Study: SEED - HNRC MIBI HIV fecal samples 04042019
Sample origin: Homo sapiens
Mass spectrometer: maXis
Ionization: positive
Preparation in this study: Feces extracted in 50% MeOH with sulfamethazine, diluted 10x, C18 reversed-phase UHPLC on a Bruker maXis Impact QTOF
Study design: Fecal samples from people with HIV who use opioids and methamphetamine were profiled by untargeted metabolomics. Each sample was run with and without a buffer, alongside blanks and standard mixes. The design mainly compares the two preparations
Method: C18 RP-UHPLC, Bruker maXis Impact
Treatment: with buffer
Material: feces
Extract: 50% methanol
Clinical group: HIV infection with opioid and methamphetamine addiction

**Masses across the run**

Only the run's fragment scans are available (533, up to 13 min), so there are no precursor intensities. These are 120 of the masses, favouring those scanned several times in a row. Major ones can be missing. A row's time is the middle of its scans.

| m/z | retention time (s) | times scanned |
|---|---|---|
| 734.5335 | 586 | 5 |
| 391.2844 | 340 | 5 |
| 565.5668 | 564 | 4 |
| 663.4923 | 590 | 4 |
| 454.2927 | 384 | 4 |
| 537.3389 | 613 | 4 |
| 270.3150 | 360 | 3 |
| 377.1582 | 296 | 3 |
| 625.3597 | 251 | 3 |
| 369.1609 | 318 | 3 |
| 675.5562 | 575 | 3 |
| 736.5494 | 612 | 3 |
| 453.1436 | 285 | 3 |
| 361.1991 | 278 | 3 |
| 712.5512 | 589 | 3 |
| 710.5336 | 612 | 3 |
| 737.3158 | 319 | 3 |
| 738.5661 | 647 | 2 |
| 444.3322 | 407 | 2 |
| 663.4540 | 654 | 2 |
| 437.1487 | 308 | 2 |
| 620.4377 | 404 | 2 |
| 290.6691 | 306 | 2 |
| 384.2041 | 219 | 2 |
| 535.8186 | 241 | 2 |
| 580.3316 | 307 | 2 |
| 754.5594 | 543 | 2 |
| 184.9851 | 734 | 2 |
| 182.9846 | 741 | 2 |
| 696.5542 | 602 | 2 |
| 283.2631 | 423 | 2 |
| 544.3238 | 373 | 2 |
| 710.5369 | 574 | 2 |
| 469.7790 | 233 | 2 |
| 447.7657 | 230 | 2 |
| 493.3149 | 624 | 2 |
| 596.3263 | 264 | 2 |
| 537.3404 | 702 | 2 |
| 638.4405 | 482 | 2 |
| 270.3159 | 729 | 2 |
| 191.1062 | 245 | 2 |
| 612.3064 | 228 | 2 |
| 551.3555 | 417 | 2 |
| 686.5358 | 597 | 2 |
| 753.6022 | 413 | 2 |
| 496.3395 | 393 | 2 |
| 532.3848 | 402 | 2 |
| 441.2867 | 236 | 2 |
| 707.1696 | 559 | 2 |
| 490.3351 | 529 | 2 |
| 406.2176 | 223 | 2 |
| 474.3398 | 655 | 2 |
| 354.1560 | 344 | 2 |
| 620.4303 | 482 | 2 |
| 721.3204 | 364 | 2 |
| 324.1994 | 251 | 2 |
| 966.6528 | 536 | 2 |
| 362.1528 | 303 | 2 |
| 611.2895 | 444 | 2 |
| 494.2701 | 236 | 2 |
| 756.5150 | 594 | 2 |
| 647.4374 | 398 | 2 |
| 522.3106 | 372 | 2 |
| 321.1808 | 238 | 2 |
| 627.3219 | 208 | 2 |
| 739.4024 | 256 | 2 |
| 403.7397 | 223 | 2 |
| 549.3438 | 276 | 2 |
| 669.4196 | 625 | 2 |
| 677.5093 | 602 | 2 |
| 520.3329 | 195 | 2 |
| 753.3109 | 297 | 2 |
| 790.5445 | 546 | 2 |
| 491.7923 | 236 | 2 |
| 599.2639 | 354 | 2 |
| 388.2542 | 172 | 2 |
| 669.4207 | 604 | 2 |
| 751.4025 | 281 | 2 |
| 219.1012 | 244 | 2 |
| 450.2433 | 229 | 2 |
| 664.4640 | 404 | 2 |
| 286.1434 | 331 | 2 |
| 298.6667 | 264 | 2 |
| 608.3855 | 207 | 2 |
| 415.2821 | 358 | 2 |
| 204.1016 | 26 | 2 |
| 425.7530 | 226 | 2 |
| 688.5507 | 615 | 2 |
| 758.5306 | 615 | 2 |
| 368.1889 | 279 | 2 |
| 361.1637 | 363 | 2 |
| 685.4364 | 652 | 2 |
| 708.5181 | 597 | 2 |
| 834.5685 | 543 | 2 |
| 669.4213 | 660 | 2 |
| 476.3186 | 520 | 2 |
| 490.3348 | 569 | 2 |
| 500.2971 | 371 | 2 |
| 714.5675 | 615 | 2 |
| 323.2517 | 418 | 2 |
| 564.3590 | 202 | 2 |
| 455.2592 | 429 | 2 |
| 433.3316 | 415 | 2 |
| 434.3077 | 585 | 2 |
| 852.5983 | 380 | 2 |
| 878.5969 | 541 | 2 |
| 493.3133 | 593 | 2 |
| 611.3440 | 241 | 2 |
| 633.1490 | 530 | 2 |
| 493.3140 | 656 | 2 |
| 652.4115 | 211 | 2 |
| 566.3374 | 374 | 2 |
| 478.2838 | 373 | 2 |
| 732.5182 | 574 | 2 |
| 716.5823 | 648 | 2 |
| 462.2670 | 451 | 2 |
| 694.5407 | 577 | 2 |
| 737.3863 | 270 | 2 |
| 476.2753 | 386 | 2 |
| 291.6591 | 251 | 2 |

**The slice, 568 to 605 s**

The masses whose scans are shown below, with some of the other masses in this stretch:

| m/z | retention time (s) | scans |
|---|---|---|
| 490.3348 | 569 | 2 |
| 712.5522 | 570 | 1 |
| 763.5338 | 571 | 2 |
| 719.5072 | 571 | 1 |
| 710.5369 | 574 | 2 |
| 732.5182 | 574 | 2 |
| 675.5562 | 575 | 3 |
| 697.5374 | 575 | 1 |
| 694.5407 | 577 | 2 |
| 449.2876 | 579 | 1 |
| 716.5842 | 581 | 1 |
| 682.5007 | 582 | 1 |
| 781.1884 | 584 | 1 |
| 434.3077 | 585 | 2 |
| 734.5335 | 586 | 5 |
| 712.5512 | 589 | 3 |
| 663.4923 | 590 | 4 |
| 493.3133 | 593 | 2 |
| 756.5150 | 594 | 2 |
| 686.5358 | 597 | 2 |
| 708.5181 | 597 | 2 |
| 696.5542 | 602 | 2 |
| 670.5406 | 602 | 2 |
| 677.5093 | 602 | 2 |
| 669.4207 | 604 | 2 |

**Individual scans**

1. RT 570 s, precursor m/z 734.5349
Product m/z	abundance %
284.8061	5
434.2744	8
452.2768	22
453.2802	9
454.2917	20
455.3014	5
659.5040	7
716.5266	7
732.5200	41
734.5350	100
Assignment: Best ion formula, uncertain: C44H73NNaO6+. A better scan would help confirm this.

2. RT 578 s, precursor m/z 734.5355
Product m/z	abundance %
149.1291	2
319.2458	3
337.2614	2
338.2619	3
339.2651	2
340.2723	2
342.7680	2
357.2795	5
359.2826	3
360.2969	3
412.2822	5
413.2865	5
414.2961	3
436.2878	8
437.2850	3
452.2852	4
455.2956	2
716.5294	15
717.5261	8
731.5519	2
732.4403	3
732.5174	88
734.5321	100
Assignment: Best ion formula, uncertain: C44H73NNaO6+. A better scan would help confirm this.

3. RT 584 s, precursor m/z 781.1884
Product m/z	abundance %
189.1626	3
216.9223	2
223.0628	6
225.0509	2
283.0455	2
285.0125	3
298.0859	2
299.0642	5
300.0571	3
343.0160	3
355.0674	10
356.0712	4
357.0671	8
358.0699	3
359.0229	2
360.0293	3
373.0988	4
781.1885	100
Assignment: Reads as siloxane background ion. (p = 0.95)

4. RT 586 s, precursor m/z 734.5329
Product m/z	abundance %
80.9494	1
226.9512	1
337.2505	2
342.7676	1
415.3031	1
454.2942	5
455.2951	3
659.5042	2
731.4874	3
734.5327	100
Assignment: Best ion formula, uncertain: C44H73NNaO6+. A better scan would help confirm this.

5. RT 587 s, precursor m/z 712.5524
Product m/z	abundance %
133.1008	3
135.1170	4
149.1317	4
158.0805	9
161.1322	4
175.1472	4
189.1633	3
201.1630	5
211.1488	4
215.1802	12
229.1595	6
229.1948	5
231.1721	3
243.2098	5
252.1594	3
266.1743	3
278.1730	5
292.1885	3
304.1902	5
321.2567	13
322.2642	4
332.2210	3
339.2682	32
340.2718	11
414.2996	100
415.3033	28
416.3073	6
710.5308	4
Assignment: [M+H]+ of C44H73NO6; a weak lead is CCCCCC=CCC=CCCCCCCCC(=O)OC1CCC2(C)C(CCC3C2CC(O)C2(C)C(C(C)CCC(=O)NCC(=O)O)CCC32)C1 or something close to it. (p = 0.59). Class: Steroids and steroid derivatives.
Fragment ions: 414.2996: C26H40NO3+; 339.2682: C24H35O+; 321.2567: C24H33+; 304.1902: C18H26NO3+; 243.2098: C18H27+; 229.1948: C17H25+; 201.1630: C15H21+; 158.0805: C7H12NO3+; 135.1170: C10H15+

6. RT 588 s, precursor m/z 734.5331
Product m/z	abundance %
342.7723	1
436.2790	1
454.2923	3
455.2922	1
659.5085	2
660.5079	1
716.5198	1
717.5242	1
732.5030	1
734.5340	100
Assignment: Comes out with scan 5, and together they fit one molecule, C44H73NO6, as [M+H]+ there and [M+Na]+ here. The ion is then C44H73NNaO6+.
Chance of each structure for C44H73NO6 [M+Na]+: CCCCCC=CCC=CCCCCCCCC(=O)OC1CCC2(C)C(CCC3C2CC(O)C2(C)C(C(C)CCC(=O)NCC(=O)O)CCC32)C1 (48%); CCCCCC=CCC=CCCCCCCCC(=O)OC1CCC2(C)C(C1)CC(O)C1C2CCC2(C)C(C(C)CCC(=O)NCC(=O)O)CCC12 (in silico) (7%); not listed (45%)
Fragment ions: 734.5340: C44H73NNaO6+ precursor; 716.5198: C44H71NNaO5+; 454.2923: C26H41NNaO4+

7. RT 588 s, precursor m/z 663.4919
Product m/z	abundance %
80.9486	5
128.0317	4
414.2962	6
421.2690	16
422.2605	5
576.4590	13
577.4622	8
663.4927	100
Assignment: The ion is C36H68N2NaO7+. A better scan would help confirm this.

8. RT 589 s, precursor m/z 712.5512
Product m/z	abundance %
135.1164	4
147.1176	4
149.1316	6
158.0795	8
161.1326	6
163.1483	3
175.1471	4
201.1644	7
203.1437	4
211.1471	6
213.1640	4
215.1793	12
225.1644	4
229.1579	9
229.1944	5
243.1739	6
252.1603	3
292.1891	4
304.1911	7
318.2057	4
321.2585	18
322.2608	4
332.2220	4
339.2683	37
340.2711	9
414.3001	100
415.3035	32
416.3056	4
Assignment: [M+H]+ of C44H73NO6; a weak lead is CCCCCC=CCC=CCCCCCCCC(=O)OC1CCC2(C)C(CCC3C2CC(O)C2(C)C(C(C)CCC(=O)NCC(=O)O)CCC32)C1 or something close to it. (p = 0.58). Class: Steroids and steroid derivatives.
Fragment ions: 414.3001: C26H40NO3+; 339.2683: C24H35O+; 332.2220: C20H30NO3+; 318.2057: C19H28NO3+; 304.1911: C18H26NO3+; 243.1739: C17H23O+; 229.1944: C17H25+; 229.1579: C16H21O+; 215.1793: C16H23+; 211.1471: C16H19+; 161.1326: C12H17+; 149.1316: C11H17+; 135.1164: C10H15+

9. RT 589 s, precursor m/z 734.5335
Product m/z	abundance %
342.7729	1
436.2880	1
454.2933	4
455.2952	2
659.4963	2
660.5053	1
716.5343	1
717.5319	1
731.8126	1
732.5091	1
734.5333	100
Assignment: Comes out with scan 5, and together they fit one molecule, C44H73NO6, as [M+H]+ there and [M+Na]+ here. So this ion is probably C44H73NNaO6+.

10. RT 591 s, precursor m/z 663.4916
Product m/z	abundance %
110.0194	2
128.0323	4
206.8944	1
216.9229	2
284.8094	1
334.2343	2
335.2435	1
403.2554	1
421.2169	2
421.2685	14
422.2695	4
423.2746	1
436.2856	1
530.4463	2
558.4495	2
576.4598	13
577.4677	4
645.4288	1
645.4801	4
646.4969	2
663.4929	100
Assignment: The ion is C36H68N2NaO7+.

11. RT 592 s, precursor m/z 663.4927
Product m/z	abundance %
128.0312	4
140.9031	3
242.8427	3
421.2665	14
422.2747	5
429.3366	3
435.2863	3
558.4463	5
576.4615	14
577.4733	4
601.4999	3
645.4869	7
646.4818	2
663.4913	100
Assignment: [M+Na]+ of C36H68N2O7; a weak lead is Topostin D (D640), CCCCCCCCCCCCCC(CC(=O)NCC(=O)NC(CO)C(=O)O)OC(=O)CCCCCCCCCCCC(C)C or something close to it. (p = 0.52). Class: Carboxylic acids and derivatives.
Fragment ions: 663.4913: C36H68N2NaO7+ precursor; 576.4615: C35H62NO5+; 421.2665: C21H38N2NaO5+; 128.0312: C3H7NNaO3+

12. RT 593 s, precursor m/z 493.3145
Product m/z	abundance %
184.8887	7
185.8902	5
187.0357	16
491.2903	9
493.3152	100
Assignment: Best ion formula, uncertain: C26H46NaO7+. This ion alone may not settle the call.

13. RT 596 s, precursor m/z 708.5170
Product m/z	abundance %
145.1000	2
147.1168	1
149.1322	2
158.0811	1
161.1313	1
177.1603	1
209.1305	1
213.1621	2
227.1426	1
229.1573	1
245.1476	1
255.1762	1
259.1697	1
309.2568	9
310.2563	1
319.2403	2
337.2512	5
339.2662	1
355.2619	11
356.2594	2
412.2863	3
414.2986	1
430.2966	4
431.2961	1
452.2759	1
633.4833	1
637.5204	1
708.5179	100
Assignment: Ion C42H71NNaO6+, likely [M+Na]+ of C42H71NO6; structure open. (p = 0.91). Class: Steroids and steroid derivatives. This ion alone may not settle the call.
Fragment ions: 708.5179: C42H71NNaO6+ precursor; 633.4833: C40H66NaO4+; 452.2759: C26H39NNaO4+; 414.2986: C26H40NO3+; 355.2619: C24H35O2+; 337.2512: C24H33O+; 309.2568: C23H33+; 259.1697: C17H23O2+; 229.1573: C16H21O+; 227.1426: C16H19O+; 161.1313: C12H17+; 158.0811: C7H12NO3+; 149.1322: C11H17+; 147.1168: C11H15+; 145.1000: C11H13+

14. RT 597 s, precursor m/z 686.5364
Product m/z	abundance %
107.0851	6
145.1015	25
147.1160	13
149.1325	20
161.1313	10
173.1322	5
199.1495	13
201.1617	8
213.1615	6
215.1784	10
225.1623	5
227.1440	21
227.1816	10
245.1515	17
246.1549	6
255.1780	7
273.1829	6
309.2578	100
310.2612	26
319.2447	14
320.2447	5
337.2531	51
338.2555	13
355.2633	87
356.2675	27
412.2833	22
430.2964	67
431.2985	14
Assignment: Appears at about the same time as scan 13, and the two masses fit one molecule, C42H71NO6, as [M+Na]+ there and [M+H]+ here. The ion is then C42H72NO6+.
Chance of each structure for C42H71NO6 [M+H]+: CCCCCCCCCCCCCCCC(=O)OC1CCC2(C)C(CCC3C2CC(=O)C2(C)C(C(C)CCC(=O)NCC(=O)O)CCC32)C1 (in silico) (18%); not listed (82%)
Fragment ions: 412.2833: C26H38NO3+; 355.2633: C24H35O2+; 309.2578: C23H33+; 215.1784: C16H23+; 173.1322: C13H17+; 161.1313: C12H17+; 149.1325: C11H17+; 147.1160: C11H15+; 145.1015: C11H13+; 107.0851: C8H11+

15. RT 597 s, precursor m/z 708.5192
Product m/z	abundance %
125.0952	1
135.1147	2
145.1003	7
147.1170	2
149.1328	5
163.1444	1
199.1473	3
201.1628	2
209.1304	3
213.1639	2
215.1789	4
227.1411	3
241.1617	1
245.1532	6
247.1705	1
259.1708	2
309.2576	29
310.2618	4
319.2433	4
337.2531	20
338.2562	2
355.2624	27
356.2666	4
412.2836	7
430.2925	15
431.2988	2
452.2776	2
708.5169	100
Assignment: Ion C42H71NNaO6+, likely [M+Na]+ of C42H71NO6; structure open. This ion alone may not settle the call. (p = 0.84).
Fragment ions: 708.5169: C42H71NNaO6+ precursor; 430.2925: C24H41NNaO4+; 412.2836: C26H38NO3+; 355.2624: C24H35O2+; 309.2576: C23H33+; 245.1532: C16H21O2+; 227.1411: C14H20NaO+; 215.1789: C16H23+; 213.1639: C16H21+; 201.1628: C15H21+; 199.1473: C15H19+; 149.1328: C11H17+; 147.1170: C11H15+; 145.1003: C11H13+; 125.0952: C8H13O+

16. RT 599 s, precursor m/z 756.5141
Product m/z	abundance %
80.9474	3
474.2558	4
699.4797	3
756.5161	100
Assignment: Best ion formula, uncertain: C39H76NNaO9P+.

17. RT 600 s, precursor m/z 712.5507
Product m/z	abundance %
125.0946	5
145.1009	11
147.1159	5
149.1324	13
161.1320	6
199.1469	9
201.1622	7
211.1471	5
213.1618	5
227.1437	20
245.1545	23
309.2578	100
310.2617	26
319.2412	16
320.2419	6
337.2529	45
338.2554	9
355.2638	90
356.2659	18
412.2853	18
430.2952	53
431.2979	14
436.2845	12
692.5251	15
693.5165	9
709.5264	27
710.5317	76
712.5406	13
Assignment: Ion C44H74NO6+, likely [M+H]+ of C44H73NO6; structure open.

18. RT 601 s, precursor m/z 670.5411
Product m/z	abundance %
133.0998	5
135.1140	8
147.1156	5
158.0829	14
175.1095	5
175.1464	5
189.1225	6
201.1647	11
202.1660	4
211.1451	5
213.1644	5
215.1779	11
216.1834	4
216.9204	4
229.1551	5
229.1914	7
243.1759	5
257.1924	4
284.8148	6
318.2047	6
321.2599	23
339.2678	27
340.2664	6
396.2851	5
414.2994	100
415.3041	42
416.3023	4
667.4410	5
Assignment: Ion C42H72NO5+, likely [M+H-H2O]+ of C42H73NO6; structure open. (p = 0.80). Class: Steroids and steroid derivatives. A better scan would help confirm this.
Chance of each structure: CCCCCCCCCCCCCCCC(=O)OC1CCC2(C)C(CCC3C2CC(O)C2(C)C(C(C)CCC(=O)NCC(=O)O)CCC32)C1 as [M+H-H2O]+ (36%); CCCCCCC=CCCCCCCCC(=O)OC1CCC2(C)C(CCC3C2CCC2(C)C(C(C)CCC(=O)NCC(=O)O)CCC32)C1 as [M+H]+ (3%); not listed (61%)
Fragment ions: 414.2994: C26H40NO3+; 339.2678: C24H35O+; 147.1156: C11H15+

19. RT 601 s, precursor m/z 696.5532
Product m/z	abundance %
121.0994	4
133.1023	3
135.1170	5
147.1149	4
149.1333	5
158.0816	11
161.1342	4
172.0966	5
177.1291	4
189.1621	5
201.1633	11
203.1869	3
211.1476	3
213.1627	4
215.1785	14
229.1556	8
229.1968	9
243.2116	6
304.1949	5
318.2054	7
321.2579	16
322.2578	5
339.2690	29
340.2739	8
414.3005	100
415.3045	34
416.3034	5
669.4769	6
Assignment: Best ion formula, uncertain: C44H74NO5+. (p = 0.81).
Fragment ions: 414.3005: C26H40NO3+; 322.2578: C16H36NO5+; 321.2579: C24H33+; 318.2054: C19H28NO3+; 215.1785: C16H23+; 201.1633: C15H21+; 172.0966: C8H14NO3+; 158.0816: C7H12NO3+; 135.1170: C10H15+

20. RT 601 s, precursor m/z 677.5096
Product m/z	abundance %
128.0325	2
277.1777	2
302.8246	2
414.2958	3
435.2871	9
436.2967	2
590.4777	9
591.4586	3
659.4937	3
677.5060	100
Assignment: Ion C37H70N2NaO7+, likely [M+Na]+ of C37H70N2O7; structure open. (p = 0.93).
Chance of each structure for C37H70N2O7 [M+Na]+: CC(C)CCCCCCCCCCCC(=O)OC(CCCCCCCCCCCC(C)C)CC(=O)NCC(=O)NC(CO)C(=O)O (50%); NAGlySer 15:0/17:0, CCCCCCCCCCCCCCC(=O)OC(CCCCCCCC)CCCCCCCC(=O)NCC(=O)NC(CO)C(=O)O (11%); CCCC(C)CCCCCCCCCC(CC(=O)NCC(=O)NC(CO)C(=O)O)OC(=O)CCCCCCCCCCCC(C)C (4%); not listed (35%)
Fragment ions: 677.5060: C37H70N2NaO7+ precursor; 659.4937: C37H68N2NaO6+; 591.4586: C34H64NaO6+; 590.4777: C36H64NO5+; 414.2958: C24H41NNaO3+; 277.1777: C15H26NaO3+

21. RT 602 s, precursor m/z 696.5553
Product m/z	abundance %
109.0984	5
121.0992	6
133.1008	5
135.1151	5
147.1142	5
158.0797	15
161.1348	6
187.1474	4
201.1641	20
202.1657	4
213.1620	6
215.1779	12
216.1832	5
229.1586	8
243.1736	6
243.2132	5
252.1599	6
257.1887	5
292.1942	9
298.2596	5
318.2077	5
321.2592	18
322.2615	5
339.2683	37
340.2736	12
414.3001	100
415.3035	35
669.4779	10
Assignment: Best ion formula, uncertain: C44H74NO5+. This ion alone may not settle the call. (p = 0.70).
Fragment ions: 414.3001: C26H40NO3+; 339.2683: C24H35O+; 257.1887: C18H25O+; 243.1736: C17H23O+; 229.1586: C16H21O+; 201.1641: C15H21+; 187.1474: C14H19+; 133.1008: C10H13+

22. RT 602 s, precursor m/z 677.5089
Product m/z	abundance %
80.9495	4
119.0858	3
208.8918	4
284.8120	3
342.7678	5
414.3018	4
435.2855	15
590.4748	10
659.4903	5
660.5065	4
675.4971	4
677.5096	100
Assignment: The ion is C37H70N2NaO7+. A better scan would help confirm this.

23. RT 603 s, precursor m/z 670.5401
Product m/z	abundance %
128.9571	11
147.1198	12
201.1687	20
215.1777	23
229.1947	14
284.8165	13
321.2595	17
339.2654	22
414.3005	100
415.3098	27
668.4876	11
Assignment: The ion is C42H72NO5+. A better scan would help confirm this.

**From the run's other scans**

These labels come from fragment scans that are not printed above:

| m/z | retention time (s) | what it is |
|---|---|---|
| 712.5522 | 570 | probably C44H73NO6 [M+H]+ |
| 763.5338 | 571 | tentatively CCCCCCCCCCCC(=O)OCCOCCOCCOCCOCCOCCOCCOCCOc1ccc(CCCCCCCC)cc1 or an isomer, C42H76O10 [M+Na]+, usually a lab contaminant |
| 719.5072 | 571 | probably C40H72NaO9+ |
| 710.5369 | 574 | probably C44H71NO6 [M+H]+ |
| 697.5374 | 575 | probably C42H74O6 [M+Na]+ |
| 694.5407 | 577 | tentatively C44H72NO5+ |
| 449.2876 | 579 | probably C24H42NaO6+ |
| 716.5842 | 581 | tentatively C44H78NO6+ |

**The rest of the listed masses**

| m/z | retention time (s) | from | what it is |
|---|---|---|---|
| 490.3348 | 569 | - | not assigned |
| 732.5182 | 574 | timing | probably [M+Na]+ of the molecule that gives 710.5369 (C44H71NO6) |
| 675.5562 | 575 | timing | probably [M+H]+ of the molecule that gives 697.5374 (C42H74O6) |
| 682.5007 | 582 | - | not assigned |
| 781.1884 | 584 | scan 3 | probably a siloxane background ion |
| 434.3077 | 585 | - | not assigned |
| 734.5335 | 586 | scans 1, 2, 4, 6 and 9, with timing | probably [M+Na]+ of the molecule that gives 712.5512 (C44H73NO6) |
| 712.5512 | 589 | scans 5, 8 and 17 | tentatively CCCCCC=CCC=CCCCCCCCC(=O)OC1CCC2(C)C(CCC3C2CC(O)C2(C)C(C(C)CCC(=O)NCC(=O)O)CCC32)C1 or an isomer, C44H73NO6 [M+H]+ |
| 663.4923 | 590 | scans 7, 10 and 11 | tentatively Topostin D (D640) or an isomer, C36H68N2O7 [M+Na]+ |
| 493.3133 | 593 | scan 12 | tentatively C26H46NaO7+ |
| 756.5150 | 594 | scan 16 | tentatively C39H76NNaO9P+ |
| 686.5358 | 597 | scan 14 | probably C42H71NO6 [M+H]+ |
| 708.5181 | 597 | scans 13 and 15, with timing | probably [M+Na]+ of the molecule that gives 686.5358 (C42H71NO6) |
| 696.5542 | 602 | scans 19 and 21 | tentatively C44H74NO5+ |
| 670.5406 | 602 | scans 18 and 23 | probably C42H73NO6 [M+H-H2O]+ |
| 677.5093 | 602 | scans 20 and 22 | probably C37H70N2O7 [M+Na]+ |
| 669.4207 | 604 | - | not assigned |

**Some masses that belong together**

- At 574 s, 2 masses probably come from one molecule, C44H71NO6: 710.5369 [M+H]+ and 732.5182 [M+Na]+.
- At 575 s, 2 masses probably come from one molecule, C42H74O6: 697.5374 [M+Na]+ and 675.5562 [M+H]+.
- At 589 s, 2 masses probably come from one molecule, tentatively CCCCCC=CCC=CCCCCCCCC(=O)OC1CCC2(C)C(CCC3C2CC(O)C2(C)C(C(C)CCC(=O)NCC(=O)O)CCC32)C1 or an isomer (C44H73NO6): 712.5512 [M+H]+ and 734.5335 [M+Na]+.
- At 597 s, 2 masses probably come from one molecule, C42H71NO6: 686.5358 [M+H]+ and 708.5181 [M+Na]+.